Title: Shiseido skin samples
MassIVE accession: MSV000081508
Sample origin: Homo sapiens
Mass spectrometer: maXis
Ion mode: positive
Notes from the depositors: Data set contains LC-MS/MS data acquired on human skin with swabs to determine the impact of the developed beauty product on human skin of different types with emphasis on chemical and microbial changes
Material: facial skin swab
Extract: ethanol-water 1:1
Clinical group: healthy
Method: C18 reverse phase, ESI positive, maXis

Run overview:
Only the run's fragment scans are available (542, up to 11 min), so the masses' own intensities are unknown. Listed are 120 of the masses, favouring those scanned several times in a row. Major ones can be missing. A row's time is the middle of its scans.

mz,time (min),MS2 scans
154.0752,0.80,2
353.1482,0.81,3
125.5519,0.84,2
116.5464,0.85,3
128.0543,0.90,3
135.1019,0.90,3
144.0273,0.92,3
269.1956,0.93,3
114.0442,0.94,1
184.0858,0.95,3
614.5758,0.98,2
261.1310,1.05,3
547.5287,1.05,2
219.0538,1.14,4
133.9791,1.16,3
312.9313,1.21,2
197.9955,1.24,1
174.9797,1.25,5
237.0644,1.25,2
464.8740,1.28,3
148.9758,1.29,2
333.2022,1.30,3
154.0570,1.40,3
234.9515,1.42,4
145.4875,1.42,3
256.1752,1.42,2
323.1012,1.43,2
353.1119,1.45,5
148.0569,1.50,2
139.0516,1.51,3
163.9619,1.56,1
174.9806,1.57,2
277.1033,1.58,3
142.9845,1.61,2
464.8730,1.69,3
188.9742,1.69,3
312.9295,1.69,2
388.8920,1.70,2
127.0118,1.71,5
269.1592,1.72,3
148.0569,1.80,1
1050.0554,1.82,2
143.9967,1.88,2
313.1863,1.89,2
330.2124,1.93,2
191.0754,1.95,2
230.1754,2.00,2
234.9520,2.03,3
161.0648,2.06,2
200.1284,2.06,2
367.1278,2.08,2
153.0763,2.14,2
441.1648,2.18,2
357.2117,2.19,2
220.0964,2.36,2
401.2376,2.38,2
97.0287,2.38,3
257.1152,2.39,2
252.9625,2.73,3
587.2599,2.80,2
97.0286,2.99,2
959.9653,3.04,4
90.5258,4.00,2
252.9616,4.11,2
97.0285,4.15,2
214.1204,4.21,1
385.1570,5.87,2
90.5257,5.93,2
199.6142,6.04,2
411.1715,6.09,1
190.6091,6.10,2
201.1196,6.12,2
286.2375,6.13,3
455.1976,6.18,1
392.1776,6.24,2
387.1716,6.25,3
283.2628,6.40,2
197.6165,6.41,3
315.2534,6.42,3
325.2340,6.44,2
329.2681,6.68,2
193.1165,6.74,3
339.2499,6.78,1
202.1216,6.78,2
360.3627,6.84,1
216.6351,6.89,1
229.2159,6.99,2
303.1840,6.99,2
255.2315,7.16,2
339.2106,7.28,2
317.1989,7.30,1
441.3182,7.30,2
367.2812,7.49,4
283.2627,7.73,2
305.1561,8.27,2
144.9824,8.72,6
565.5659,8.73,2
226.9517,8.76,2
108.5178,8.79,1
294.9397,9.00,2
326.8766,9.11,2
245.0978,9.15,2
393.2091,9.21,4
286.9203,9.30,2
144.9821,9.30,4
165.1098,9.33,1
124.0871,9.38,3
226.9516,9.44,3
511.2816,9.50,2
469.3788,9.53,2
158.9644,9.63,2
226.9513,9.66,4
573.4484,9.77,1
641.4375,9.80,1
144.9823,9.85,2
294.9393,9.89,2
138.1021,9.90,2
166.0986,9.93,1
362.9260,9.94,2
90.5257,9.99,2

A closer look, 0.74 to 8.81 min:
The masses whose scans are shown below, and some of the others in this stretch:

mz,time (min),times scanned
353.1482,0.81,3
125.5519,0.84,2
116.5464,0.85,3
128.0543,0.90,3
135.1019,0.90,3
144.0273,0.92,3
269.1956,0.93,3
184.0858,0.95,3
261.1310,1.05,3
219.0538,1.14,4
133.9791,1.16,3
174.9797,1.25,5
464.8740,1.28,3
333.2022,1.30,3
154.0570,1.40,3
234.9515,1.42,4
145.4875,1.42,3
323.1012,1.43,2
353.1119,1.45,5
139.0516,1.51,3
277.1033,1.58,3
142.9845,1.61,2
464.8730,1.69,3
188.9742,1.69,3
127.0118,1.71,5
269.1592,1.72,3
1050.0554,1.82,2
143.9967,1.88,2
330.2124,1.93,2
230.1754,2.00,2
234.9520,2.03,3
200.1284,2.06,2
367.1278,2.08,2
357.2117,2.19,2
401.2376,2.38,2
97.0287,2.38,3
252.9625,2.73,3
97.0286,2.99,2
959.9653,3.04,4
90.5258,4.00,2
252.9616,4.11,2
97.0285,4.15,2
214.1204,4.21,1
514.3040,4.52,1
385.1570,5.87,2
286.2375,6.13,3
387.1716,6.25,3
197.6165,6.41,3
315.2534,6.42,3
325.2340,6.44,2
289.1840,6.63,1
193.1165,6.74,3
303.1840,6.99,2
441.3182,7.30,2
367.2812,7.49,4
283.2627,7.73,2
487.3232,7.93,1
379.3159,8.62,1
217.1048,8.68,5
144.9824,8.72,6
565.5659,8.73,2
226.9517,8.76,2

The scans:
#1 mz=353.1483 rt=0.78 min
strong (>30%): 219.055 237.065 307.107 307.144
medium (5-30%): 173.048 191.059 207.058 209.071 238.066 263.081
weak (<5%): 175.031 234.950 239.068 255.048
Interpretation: Ion formula probably C20H21N2O4+. Estimated probability 0.71.
Peak formulas, by exact mass:
  307.144: C19H19N2O2+
  307.107: C18H15N2O3+
  263.081: C16H11N2O2+
  237.065: C14H9N2O2+
  209.071: C13H9N2O+
  207.058: C13H7N2O+
  191.059: C13H7N2+

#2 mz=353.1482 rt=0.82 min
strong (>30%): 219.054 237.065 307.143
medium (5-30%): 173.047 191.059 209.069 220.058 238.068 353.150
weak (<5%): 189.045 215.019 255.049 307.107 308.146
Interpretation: Ion formula probably C20H21N2O4+. Estimated probability 0.71.
Peak formulas, by exact mass:
  353.150: precursor
  307.143: C19H19N2O2+
  307.107: C18H15N2O3+
  237.065: C14H9N2O2+
  191.059: C13H7N2+

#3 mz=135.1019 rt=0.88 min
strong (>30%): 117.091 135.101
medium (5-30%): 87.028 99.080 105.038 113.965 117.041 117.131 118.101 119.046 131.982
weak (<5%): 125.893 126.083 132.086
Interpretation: Composition C6H15O3+; not identified further. A better scan would help confirm this.

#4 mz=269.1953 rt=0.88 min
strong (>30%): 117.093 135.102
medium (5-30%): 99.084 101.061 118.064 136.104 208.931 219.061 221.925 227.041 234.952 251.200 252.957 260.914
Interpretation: Composition C12H29O6+; not identified further. A better scan would help confirm this. Estimated probability 0.97.
Peak formulas, by exact mass:
  135.102: C6H15O3+
  117.093: C6H13O2+
  101.061: C5H9O2+

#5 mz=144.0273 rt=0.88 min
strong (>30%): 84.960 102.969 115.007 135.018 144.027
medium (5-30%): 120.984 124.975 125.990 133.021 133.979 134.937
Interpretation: Likely inorganic or metal-containing ion. Estimated probability 0.80.

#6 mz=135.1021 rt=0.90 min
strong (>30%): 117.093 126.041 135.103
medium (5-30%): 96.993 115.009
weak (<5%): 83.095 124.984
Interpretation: Ion formula probably C6H15O3+. Estimated probability 0.67.
Peak formulas, by exact mass:
  135.103: precursor
  117.093: C6H13O2+

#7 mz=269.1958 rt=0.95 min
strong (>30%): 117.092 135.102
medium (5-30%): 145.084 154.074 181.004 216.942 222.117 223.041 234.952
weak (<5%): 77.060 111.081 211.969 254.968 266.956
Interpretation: Composition C12H29O6+; not identified further. A better scan would help confirm this. Estimated probability 0.97.
Peak formulas, by exact mass:
  135.102: C6H15O3+
  117.092: C6H13O2+
  111.081: C7H11O+
  77.060: C3H9O2+

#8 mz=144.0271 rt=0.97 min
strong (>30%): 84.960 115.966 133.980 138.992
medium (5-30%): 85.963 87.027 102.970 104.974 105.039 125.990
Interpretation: Likely inorganic or metal-containing ion. A better scan would help confirm this. Estimated probability 0.73.

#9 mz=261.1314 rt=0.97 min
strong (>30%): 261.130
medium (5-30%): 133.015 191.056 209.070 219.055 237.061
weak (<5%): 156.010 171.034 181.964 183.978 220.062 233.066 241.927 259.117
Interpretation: Ion formula probably C10H22NaO6+. Another ion of the same compound would help confirm this.

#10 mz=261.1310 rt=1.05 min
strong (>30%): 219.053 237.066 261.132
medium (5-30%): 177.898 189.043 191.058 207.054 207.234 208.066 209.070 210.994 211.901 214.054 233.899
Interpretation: Ion formula probably C10H22NaO6+. Another ion of the same compound would help confirm this. Some main peaks are unassigned, so the spectrum may be mixed.

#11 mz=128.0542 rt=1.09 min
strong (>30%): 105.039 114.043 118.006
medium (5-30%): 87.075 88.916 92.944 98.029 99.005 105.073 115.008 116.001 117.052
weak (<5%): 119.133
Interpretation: Ion formula probably C6H10NS+. A better scan would help confirm this. Some main peaks are unassigned, so the spectrum may be mixed.

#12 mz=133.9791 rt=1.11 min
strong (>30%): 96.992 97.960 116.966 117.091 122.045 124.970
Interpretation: Likely inorganic or metal-containing ion. A better scan would help confirm this. Estimated probability 0.78.

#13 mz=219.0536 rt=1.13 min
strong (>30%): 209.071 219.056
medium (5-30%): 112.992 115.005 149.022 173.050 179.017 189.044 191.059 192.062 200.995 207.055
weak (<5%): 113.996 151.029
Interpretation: Reads as calcium adduct ion (CaC7H15O5+). A better scan would help confirm this. Estimated probability 0.90.

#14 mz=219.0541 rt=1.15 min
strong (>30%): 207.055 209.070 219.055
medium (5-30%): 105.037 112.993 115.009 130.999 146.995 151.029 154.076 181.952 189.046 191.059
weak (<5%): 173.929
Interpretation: Reads as calcium adduct ion (CaC7H15O5+). A better scan would help confirm this. Estimated probability 0.90.

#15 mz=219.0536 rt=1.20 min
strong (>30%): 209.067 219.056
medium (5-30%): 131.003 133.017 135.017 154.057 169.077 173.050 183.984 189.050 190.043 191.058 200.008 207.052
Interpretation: Reads as calcium adduct ion (CaC7H15O5+). A better scan would help confirm this. Estimated probability 0.90.

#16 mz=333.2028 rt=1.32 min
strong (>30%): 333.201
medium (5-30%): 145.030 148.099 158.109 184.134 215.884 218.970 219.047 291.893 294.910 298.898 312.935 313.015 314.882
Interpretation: Formula candidates: C15H29N2O6+ 0.30.

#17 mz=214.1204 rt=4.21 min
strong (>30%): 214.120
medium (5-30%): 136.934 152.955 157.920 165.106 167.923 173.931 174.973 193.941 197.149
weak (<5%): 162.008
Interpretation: Ion formula probably C12H17NNaO+. Another ion of the same compound would help confirm this.

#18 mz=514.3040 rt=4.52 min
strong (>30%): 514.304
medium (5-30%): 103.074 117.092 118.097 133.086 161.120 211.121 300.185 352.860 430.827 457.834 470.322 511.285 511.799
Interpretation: Fragments with one fitting formula: 118.097 C4H12N3O+.

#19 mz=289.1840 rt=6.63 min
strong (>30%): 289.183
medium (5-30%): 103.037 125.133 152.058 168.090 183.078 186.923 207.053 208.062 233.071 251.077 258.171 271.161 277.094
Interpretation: Fragments with one fitting formula: 125.133 C9H17+, 103.037 C4H7O3+.

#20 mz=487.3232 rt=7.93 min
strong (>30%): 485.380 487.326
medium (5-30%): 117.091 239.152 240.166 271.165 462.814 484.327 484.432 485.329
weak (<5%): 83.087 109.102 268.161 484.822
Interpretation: Fragments with one fitting formula: 109.102 C8H13+, 83.087 C6H11+.

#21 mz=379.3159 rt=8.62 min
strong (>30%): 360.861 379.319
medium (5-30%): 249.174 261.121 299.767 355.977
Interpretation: Ion formula probably C22H44NaO3+. Another ion of the same compound would help confirm this.

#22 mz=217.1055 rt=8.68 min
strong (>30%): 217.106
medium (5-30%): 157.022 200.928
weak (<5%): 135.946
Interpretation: Likely inorganic or metal-containing ion. A better scan would help confirm this. Estimated probability 0.78.

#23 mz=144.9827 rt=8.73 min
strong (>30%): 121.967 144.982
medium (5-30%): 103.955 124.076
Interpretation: Ion formula probably C5H2N2NaS+. A better scan would help confirm this. Some main peaks are unassigned, so the spectrum may be mixed.

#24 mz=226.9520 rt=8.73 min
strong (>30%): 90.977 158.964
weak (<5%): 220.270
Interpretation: Likely salt cluster ion. A better scan would help confirm this. Estimated probability 0.95.

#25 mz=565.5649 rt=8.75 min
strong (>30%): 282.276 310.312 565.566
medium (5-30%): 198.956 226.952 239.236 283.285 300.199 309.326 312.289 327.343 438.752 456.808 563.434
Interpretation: Composition C36H73N2O2+; not identified further. A better scan would help confirm this.

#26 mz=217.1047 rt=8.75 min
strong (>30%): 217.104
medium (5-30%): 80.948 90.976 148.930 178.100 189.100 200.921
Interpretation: Likely inorganic or metal-containing ion. A better scan would help confirm this. Estimated probability 0.78.

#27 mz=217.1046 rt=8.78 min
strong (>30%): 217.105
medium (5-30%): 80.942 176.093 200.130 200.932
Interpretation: Likely inorganic or metal-containing ion. A better scan would help confirm this. Estimated probability 0.77.

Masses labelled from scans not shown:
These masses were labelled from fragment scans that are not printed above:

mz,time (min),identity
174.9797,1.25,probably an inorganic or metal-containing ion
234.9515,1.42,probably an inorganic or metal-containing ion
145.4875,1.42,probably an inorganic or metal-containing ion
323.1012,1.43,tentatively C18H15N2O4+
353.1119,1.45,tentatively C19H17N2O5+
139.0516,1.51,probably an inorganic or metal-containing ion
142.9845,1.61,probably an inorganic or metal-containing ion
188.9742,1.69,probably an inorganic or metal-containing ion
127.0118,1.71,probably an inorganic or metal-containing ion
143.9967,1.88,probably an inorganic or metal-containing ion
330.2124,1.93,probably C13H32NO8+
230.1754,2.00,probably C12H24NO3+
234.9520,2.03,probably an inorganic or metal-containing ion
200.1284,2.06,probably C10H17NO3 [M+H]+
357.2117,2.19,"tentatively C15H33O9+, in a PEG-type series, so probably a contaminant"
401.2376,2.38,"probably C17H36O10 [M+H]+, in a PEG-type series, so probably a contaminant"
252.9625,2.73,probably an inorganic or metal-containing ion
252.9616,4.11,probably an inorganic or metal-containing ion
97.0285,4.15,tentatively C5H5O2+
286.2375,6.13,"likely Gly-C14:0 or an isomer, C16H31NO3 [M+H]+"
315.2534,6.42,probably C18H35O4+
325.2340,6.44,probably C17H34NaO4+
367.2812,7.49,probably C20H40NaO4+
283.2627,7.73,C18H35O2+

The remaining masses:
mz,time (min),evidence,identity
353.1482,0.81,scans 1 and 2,tentatively C20H21N2O4+
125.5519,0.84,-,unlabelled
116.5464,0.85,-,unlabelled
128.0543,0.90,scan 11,tentatively C6H10NS+ (the spectrum may be mixed)
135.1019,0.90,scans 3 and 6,probably C6H15O3+
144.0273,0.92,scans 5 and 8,probably an inorganic or metal-containing ion
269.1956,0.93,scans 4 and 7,probably C12H29O6+
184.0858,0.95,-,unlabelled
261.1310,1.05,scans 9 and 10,tentatively C10H22NaO6+
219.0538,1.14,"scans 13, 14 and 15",probably a calcium adduct ion
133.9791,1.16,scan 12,probably an inorganic or metal-containing ion
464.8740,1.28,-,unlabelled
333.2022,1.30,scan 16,unlabelled
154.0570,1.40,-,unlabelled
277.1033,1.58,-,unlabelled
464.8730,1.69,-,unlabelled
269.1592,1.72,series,"probably an ethoxylated polymer, in a series 44.026 Da apart in neutral mass"
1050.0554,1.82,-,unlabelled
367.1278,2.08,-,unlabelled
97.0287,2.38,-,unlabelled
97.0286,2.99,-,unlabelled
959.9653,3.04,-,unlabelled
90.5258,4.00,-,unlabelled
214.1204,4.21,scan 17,tentatively C12H17NNaO+
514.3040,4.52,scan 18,unlabelled
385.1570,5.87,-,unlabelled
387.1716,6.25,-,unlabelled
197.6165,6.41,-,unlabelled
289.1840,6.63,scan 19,unlabelled
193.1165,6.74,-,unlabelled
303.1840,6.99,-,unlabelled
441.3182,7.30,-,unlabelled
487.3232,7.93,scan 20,unlabelled
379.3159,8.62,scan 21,tentatively C22H44NaO3+
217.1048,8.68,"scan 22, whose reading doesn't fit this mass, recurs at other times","unlabelled (perhaps background, or a peak's tail)"
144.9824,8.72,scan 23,tentatively C5H2N2NaS+ (the spectrum may be mixed)
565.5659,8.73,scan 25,probably C36H73N2O2+
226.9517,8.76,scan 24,probably a salt cluster ion